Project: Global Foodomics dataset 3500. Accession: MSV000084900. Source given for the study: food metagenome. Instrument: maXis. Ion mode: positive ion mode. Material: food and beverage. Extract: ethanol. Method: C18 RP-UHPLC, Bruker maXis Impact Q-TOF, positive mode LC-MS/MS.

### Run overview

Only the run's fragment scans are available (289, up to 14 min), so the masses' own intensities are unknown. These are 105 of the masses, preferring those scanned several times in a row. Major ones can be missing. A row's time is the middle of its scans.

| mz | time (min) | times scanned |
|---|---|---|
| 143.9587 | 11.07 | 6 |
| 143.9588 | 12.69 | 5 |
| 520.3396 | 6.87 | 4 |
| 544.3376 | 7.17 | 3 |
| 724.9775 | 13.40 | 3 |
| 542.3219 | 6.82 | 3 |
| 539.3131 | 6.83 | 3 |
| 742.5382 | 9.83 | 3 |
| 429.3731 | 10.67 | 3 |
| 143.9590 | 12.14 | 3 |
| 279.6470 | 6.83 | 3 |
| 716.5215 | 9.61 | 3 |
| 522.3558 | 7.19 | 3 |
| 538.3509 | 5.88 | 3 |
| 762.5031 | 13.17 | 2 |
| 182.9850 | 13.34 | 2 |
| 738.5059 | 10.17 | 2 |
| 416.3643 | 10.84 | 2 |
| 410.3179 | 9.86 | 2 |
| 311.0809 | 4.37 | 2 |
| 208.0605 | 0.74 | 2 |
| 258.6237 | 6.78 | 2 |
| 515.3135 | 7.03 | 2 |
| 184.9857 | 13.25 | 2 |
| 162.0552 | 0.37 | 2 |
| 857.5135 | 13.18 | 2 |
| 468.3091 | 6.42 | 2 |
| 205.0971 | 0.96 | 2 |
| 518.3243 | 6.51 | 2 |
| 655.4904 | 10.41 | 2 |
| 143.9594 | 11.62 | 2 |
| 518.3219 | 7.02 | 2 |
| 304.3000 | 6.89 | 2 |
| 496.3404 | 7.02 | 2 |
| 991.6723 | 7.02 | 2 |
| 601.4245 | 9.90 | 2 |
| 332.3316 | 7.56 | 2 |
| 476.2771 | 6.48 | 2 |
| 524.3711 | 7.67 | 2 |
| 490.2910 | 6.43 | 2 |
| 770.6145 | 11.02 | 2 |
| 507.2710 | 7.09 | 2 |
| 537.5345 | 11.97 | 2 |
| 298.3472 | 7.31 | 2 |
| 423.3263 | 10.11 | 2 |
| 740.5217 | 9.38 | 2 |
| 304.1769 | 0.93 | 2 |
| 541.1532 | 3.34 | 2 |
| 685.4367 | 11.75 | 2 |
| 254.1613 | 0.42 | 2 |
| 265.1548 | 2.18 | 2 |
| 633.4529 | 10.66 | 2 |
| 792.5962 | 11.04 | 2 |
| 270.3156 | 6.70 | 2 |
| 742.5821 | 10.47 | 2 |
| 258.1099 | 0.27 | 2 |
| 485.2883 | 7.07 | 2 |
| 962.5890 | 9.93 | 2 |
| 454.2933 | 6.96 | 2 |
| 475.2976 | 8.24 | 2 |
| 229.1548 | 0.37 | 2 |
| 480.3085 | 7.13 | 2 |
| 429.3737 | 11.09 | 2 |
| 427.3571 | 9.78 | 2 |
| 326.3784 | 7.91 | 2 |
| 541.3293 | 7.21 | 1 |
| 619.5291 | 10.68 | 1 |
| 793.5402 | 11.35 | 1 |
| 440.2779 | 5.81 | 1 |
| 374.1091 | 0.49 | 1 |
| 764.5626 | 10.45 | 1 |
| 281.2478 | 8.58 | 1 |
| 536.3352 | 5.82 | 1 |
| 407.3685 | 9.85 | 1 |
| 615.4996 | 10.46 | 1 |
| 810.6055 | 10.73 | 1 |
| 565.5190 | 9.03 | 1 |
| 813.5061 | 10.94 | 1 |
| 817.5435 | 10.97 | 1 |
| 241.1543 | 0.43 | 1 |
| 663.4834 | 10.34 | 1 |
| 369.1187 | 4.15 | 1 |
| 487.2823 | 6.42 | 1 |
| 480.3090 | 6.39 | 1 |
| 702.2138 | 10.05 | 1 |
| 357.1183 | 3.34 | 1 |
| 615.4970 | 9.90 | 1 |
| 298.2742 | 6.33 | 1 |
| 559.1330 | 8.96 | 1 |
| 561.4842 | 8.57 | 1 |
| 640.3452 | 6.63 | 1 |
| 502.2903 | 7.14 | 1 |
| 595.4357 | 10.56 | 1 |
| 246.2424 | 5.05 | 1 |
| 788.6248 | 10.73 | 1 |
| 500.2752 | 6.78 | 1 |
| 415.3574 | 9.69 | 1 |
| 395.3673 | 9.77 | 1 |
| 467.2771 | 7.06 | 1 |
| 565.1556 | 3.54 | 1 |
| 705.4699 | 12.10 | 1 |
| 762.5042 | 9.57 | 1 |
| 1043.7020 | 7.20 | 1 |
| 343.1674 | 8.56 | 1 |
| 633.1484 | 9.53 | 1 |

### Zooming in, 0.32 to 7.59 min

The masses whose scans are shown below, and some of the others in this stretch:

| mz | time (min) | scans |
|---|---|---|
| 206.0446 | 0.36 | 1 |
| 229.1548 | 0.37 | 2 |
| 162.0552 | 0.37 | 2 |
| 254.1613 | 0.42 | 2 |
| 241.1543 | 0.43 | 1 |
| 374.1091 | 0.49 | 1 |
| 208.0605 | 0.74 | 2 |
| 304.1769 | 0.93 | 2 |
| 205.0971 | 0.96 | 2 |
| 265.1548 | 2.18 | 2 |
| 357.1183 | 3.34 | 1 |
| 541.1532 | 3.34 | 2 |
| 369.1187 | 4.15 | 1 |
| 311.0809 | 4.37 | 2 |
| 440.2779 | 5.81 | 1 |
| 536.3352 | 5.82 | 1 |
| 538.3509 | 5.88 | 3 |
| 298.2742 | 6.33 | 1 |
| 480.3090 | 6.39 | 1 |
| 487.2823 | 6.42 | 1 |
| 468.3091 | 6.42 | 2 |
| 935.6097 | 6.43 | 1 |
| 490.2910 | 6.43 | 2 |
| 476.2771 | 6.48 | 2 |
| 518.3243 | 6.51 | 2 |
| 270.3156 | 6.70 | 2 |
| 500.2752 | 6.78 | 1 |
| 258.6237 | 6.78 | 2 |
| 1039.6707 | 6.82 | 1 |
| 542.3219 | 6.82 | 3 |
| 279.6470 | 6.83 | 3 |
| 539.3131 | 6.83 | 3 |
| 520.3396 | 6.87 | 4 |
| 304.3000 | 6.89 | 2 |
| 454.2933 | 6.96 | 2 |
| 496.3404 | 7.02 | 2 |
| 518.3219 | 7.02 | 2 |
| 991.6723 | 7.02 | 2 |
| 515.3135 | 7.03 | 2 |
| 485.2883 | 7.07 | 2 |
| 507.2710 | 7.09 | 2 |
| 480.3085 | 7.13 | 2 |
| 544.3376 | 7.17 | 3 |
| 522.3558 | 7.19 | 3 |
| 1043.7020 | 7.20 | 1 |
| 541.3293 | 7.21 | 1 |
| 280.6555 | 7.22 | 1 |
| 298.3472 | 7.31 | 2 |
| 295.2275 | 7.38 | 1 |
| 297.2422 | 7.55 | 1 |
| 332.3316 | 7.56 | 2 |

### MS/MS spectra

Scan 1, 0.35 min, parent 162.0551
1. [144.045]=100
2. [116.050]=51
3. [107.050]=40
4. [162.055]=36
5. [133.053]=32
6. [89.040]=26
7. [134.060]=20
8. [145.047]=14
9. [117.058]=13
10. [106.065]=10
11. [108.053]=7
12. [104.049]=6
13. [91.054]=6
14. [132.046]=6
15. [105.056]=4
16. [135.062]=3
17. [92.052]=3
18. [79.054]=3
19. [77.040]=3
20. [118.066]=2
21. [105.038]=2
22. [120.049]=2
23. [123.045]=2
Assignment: The ion is C9H8NO2+.
Peaks: 91.054 C7H7+ (C2HNO2 lost); 104.049 C7H6N+ (C2H2O2 lost); 106.065 C7H8N+ (C2O2 lost); 107.050 C7H7O+ (C2HNO lost); 116.050 C8H6N+ (CH2O2 lost); 117.058 C8H7N+•; 133.053 C8H7NO+•; 134.060 C8H8NO+ (CO lost); 144.045 C9H6NO+ (H2O lost); 162.055 precursor

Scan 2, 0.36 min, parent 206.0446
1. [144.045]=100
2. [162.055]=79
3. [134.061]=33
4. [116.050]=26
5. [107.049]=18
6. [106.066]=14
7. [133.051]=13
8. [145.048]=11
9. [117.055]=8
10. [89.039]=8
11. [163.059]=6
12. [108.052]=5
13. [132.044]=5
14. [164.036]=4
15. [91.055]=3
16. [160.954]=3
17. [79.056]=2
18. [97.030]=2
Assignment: C10H8NO4+; most likely C10H7NO4 as [M+H]+. No structure assigned. Likely class: Quinolines and derivatives.
Peaks: 89.039 C7H5+; 106.066 C7H8N+ (C3O4 lost); 107.049 C7H7O+ (C3HNO3 lost); 116.050 C8H6N+ (C2H2O4 lost); 134.061 C8H8NO+ (C2O3 lost); 144.045 C9H6NO+ (CH2O3 lost); 162.055 C9H8NO2+ (CO2 lost)

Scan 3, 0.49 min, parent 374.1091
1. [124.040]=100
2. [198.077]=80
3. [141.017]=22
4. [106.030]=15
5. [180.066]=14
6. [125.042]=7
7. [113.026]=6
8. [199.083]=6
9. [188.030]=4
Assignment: C15H20NO10+; most likely C15H19NO10 as [M+H]+. No structure assigned. Likely class: Organooxygen compounds.
Ranked candidates for C15H19NO10 [M+H]+: O=C(OCC(O)COC1OC(C(=O)O)C(O)C(O)C1O)c1cccnc1 (in silico) 0.15; O=C(OCC(CO)OC1OC(C(=O)O)C(O)C(O)C1O)c1cccnc1 (in silico) 0.06; other 0.79
Peaks: 124.040 C6H6NO2+; 180.066 C9H10NO3+; 198.077 C9H12NO4+

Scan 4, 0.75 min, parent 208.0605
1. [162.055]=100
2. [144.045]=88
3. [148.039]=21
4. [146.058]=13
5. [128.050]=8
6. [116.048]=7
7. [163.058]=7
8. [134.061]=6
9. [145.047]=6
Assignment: C10H10NO4+; most likely C10H9NO4 as [M+H]+. No structure assigned. Likely class: Indoles and derivatives.
Ranked candidates for C10H9NO4 [M+H]+: 2-(7-hydroxy-2-oxo-1,3-dihydroindol-3-yl)acetic acid, O=C(O)CC1C(=O)Nc2c(O)cccc21 0.14; 2-(6-hydroxy-2-oxo-1,3-dihydroindol-3-yl)acetic acid, O=C(O)CC1C(=O)Nc2cc(O)ccc21 0.05; 2-(5-hydroxy-2-oxo-1,3-dihydroindol-3-yl)acetic acid, O=C(O)CC1C(=O)Nc2ccc(O)cc21 (in silico) 0.03; other 0.78
Peaks: 128.050 C9H6N+ (CH4O4 lost); 134.061 C8H8NO+ (C2H2O3 lost); 144.045 C9H6NO+ (CH2O2 + H2O lost); 148.039 C8H6NO2+ (C2H4O2 lost); 162.055 C9H8NO2+ (CH2O2 lost)

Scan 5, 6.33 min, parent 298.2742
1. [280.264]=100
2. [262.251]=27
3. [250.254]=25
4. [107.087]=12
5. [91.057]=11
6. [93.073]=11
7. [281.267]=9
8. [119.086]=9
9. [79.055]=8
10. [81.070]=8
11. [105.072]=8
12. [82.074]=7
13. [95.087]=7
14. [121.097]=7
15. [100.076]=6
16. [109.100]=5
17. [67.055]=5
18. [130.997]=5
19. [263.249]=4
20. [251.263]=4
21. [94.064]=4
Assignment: The ion is C18H36NO2+. Another ion of the same compound would help confirm this.
Peaks: 67.055 C5H7+; 79.055 C6H7+; 81.070 C6H9+; 100.076 C5H10NO+; 107.087 C8H11+; 119.086 C9H11+; 250.254 C17H32N+ (CH4O2 lost); 280.264 C18H34NO+ (H2O lost)

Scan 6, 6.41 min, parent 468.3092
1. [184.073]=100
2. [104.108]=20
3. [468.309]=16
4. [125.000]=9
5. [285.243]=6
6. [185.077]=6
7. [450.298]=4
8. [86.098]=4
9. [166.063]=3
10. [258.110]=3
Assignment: Lipid: LPC 14:0 (C22H46NO7P, [M+H]+).
Peaks: 86.098 C5H12N+; 104.108 C5H14NO+; 125.000 C2H6O4P+; 184.073 C5H15NO4P+; 285.243 C17H33O3+; 450.298 C22H45NO6P+ (H2O lost); 468.309 precursor

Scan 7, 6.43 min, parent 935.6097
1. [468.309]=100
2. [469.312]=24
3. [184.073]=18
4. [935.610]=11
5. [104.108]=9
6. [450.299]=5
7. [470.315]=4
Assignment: Appears at about the same time as scan 6, and the two masses fit one molecule, C22H46NO7P, as [M+H]+ there and [2M+H]+ here. The ion is then C44H93N2O14P2+.
Peaks: 104.108 C5H14NO+; 184.073 C5H15NO4P+; 450.299 C22H45NO6P+; 935.610 precursor

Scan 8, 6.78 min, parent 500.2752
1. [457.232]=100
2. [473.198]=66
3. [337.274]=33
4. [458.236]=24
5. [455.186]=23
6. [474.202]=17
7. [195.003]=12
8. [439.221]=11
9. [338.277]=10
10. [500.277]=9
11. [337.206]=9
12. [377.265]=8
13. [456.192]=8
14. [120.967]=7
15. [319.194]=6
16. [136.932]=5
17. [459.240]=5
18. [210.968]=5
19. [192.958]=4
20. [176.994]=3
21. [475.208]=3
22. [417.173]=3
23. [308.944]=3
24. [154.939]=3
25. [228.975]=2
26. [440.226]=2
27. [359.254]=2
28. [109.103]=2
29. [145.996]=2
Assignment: The ion is C23H44NNaO7P+. A better scan would help confirm this.

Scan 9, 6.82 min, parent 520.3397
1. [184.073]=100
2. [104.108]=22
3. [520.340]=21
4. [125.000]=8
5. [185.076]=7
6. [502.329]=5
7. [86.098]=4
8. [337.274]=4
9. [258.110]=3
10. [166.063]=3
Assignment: [M+H]+ of LPC 18:2, C26H50NO7P (rule-based lipid annotation).
Peaks: 86.098 C5H12N+; 104.108 C5H14NO+; 125.000 C2H6O4P+; 184.073 C5H15NO4P+; 520.340 precursor

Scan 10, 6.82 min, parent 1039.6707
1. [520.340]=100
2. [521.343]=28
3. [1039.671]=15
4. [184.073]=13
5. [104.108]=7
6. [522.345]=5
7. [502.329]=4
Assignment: Elutes with scan 9, and together they fit one molecule, C26H50NO7P, as [M+H]+ there and [2M+H]+ here. The ion is then C52H101N2O14P2+.

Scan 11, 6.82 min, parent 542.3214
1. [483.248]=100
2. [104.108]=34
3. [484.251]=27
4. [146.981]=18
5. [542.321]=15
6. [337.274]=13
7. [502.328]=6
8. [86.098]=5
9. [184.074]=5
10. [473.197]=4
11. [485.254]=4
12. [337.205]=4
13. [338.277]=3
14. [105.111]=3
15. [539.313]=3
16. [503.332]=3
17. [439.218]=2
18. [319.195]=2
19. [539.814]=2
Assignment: Comes out with scan 9, and together they fit one molecule, C26H50NO7P, as [M+H]+ there and [M+Na]+ here. So this ion is probably C26H50NNaO7P+.

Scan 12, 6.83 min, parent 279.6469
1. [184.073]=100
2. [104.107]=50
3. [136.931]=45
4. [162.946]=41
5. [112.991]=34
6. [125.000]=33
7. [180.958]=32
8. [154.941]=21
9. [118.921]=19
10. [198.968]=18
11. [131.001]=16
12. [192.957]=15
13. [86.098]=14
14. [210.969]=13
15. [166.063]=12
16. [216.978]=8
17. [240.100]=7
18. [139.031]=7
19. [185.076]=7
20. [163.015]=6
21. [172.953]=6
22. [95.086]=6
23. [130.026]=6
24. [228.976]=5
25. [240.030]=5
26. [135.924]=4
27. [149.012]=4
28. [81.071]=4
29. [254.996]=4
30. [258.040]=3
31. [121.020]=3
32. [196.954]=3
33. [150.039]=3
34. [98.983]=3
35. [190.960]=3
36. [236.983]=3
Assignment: Likely inorganic or metal-containing ion. A better scan would help confirm this.

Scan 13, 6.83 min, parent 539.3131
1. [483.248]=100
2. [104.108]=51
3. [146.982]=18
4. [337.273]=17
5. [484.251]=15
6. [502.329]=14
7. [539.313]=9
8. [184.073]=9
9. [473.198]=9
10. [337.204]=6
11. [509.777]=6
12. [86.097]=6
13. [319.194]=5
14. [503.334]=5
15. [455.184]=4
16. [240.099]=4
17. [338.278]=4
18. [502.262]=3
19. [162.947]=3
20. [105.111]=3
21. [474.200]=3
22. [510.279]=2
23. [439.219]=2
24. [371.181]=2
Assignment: Best ion formula, uncertain: C27H49NaO7P+. Another ion of the same compound would help confirm this.
Peaks: 146.982 C2H5NaO4P+; 337.273 C19H38NaO3+; 483.248 C23H41NaO7P+ (C4H8 lost); 539.313 precursor

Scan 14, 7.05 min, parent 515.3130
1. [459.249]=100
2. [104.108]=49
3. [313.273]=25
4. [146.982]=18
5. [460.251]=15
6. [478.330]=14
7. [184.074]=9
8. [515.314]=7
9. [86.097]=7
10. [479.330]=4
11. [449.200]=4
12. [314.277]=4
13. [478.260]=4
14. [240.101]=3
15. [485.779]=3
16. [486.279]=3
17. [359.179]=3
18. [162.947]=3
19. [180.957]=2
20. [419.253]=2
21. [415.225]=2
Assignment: Small ions: 104.108 C5H14NO+, 86.097 C5H12N+. Commonly read as 104.108 (choline), though other structures fit. No formula scored well. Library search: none.

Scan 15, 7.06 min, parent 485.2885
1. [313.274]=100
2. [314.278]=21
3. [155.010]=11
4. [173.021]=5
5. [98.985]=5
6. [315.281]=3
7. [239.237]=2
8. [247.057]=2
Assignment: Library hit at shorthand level: LPG 16:0 | C22H45O9P | [M+H]+. Compound class: lysophosphatidylglycerol.
Peaks: 155.010 C3H8O5P+; 173.021 C3H10O6P+; 313.274 C19H37O3+

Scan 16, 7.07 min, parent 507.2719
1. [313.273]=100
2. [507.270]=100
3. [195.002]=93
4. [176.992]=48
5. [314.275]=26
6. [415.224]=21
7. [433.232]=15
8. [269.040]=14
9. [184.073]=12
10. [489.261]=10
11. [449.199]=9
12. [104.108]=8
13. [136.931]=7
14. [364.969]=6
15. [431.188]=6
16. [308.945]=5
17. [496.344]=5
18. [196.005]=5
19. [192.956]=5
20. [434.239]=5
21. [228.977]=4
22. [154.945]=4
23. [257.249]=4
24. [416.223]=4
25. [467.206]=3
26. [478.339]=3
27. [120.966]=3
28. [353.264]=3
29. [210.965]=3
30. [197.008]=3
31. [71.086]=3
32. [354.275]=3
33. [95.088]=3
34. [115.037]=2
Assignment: Elutes with scan 15, and the two masses fit one molecule, C22H45O9P, as [M+H]+ there and [M+Na]+ here. The ion is then C22H45NaO9P+.

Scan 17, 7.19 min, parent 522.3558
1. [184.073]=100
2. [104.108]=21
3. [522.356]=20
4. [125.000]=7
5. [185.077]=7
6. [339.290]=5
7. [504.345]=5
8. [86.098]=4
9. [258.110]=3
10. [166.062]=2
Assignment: LPC 18:1, C26H52NO7P, [M+H]+; lysophosphatidylcholine by its class-specific fragments.
Peaks: 86.098 C5H12N+; 104.108 C5H14NO+; 125.000 C2H6O4P+; 184.073 C5H15NO4P+; 339.290 C21H39O3+; 504.345 C26H51NO6P+ (H2O lost); 522.356 precursor

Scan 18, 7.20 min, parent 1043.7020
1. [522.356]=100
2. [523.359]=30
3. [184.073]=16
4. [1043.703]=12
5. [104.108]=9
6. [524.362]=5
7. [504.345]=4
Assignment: Appears at about the same time as scan 17, and together they fit one molecule, C26H52NO7P, as [M+H]+ there and [2M+H]+ here. The ion is then C52H105N2O14P2+.

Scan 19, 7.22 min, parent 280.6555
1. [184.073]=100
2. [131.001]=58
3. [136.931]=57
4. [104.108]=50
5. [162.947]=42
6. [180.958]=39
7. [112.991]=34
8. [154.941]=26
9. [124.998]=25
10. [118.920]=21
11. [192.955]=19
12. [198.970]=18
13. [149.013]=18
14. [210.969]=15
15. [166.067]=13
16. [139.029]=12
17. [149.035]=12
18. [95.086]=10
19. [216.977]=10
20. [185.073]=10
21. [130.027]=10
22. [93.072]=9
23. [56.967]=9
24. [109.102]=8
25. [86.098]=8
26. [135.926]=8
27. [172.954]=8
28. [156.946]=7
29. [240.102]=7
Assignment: Likely inorganic or metal-containing ion. A better scan would help confirm this.

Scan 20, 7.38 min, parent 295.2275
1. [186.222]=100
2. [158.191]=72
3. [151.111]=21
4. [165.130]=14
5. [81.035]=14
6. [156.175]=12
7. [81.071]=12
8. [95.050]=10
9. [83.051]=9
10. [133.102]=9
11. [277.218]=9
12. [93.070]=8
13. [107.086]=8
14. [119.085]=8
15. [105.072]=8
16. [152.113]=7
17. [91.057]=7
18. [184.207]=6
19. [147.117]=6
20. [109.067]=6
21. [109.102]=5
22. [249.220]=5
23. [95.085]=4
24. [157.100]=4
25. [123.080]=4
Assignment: The ion is C18H31O3+. A better scan would help confirm this. Some main peaks are unassigned, so the spectrum may be mixed.

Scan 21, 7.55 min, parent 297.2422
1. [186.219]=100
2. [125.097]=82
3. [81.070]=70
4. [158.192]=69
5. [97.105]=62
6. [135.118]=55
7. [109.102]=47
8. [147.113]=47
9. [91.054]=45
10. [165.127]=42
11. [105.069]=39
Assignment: C18H33O3+; most likely C18H32O3 as [M+H]+. No structure assigned.

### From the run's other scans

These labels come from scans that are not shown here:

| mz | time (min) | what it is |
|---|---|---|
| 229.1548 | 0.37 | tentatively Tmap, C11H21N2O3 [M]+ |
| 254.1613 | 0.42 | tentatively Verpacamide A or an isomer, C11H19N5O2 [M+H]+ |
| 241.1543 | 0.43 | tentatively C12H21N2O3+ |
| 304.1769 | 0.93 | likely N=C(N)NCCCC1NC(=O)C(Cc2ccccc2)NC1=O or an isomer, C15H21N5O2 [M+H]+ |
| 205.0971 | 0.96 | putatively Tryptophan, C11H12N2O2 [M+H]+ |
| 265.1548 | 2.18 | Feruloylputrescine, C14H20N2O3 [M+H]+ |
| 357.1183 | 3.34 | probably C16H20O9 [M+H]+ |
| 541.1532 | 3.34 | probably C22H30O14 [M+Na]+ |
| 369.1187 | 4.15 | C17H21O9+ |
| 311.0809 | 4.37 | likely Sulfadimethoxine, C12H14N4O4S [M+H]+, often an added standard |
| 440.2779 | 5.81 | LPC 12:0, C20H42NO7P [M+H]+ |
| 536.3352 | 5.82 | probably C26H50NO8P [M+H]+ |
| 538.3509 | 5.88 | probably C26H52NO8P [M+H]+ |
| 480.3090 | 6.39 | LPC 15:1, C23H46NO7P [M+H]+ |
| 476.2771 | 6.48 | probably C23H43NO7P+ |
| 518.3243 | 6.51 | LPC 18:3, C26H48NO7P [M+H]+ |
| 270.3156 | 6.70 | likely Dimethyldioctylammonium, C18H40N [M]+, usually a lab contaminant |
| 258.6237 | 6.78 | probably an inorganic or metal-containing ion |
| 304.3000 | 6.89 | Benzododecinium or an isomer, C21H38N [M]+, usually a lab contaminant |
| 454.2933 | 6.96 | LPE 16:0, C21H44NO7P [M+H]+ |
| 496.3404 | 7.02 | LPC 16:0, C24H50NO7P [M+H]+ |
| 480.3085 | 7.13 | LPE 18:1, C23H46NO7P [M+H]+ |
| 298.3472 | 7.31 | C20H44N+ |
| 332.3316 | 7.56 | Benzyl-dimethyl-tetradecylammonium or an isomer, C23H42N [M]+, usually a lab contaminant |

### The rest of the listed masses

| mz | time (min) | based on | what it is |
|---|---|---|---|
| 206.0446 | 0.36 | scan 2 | probably C10H7NO4 [M+H]+ |
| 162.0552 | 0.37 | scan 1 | C9H8NO2+ |
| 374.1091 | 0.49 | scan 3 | probably C15H19NO10 [M+H]+ |
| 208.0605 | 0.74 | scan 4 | probably C10H9NO4 [M+H]+ |
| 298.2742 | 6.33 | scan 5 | probably C18H36NO2+ |
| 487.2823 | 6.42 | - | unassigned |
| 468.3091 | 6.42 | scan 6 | LPC 14:0, C22H46NO7P [M+H]+ |
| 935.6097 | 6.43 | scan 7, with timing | probably [2M+H]+ of the molecule that gives 468.3091 (LPC 14:0) |
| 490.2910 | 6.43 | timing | probably [M+Na]+ of the molecule that gives 468.3091 (LPC 14:0) |
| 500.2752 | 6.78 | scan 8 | probably C23H44NNaO7P+ |
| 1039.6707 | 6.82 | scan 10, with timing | probably [2M+H]+ of the molecule that gives 520.3396 (LPC 18:2) |
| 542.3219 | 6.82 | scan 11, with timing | probably [M+Na]+ of the molecule that gives 520.3396 (LPC 18:2) |
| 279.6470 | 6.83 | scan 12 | probably an inorganic or metal-containing ion |
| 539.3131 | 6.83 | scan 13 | tentatively C27H49NaO7P+ |
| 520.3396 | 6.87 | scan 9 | LPC 18:2, C26H50NO7P [M+H]+ |
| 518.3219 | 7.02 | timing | probably [M+Na]+ of the molecule that gives 496.3404 (LPC 16:0) |
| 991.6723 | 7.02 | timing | probably [2M+H]+ of the molecule that gives 496.3404 (LPC 16:0) |
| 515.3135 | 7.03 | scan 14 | unassigned |
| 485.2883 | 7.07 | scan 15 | putatively LPG 16:0, C22H45O9P [M+H]+ |
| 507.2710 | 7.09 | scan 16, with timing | probably [M+Na]+ of the molecule that gives 485.2883 (putatively LPG 16:0) |
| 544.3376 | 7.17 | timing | probably [M+Na]+ of the molecule that gives 522.3558 (LPC 18:1) |
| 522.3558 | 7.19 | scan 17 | LPC 18:1, C26H52NO7P [M+H]+ |
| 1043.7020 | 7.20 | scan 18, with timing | probably [2M+H]+ of the molecule that gives 522.3558 (LPC 18:1) |
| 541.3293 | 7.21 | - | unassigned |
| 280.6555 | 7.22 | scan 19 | probably an inorganic or metal-containing ion |
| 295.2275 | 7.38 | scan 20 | probably C18H31O3+ (the spectrum may be mixed) |
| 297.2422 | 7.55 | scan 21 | probably C18H32O3 [M+H]+ |

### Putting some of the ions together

- At 6.42 min, 3 masses probably come from one molecule, LPC 14:0 (C22H46NO7P): 468.3091 [M+H]+, 490.2910 [M+Na]+ and 935.6097 [2M+H]+.
- At 6.87 min, 3 masses probably come from one molecule, LPC 18:2 (C26H50NO7P): 520.3396 [M+H]+, 542.3219 [M+Na]+ and 1039.6707 [2M+H]+.
- At 7.02 min, 3 masses probably come from one molecule, LPC 16:0 (C24H50NO7P): 496.3404 [M+H]+, 518.3219 [M+Na]+ and 991.6723 [2M+H]+.
- At 7.07 min, 2 masses probably come from one molecule, putatively LPG 16:0 (C22H45O9P): 485.2883 [M+H]+ and 507.2710 [M+Na]+.
- At 7.19 min, 3 masses probably come from one molecule, LPC 18:1 (C26H52NO7P): 522.3558 [M+H]+, 544.3376 [M+Na]+ and 1043.7020 [2M+H]+.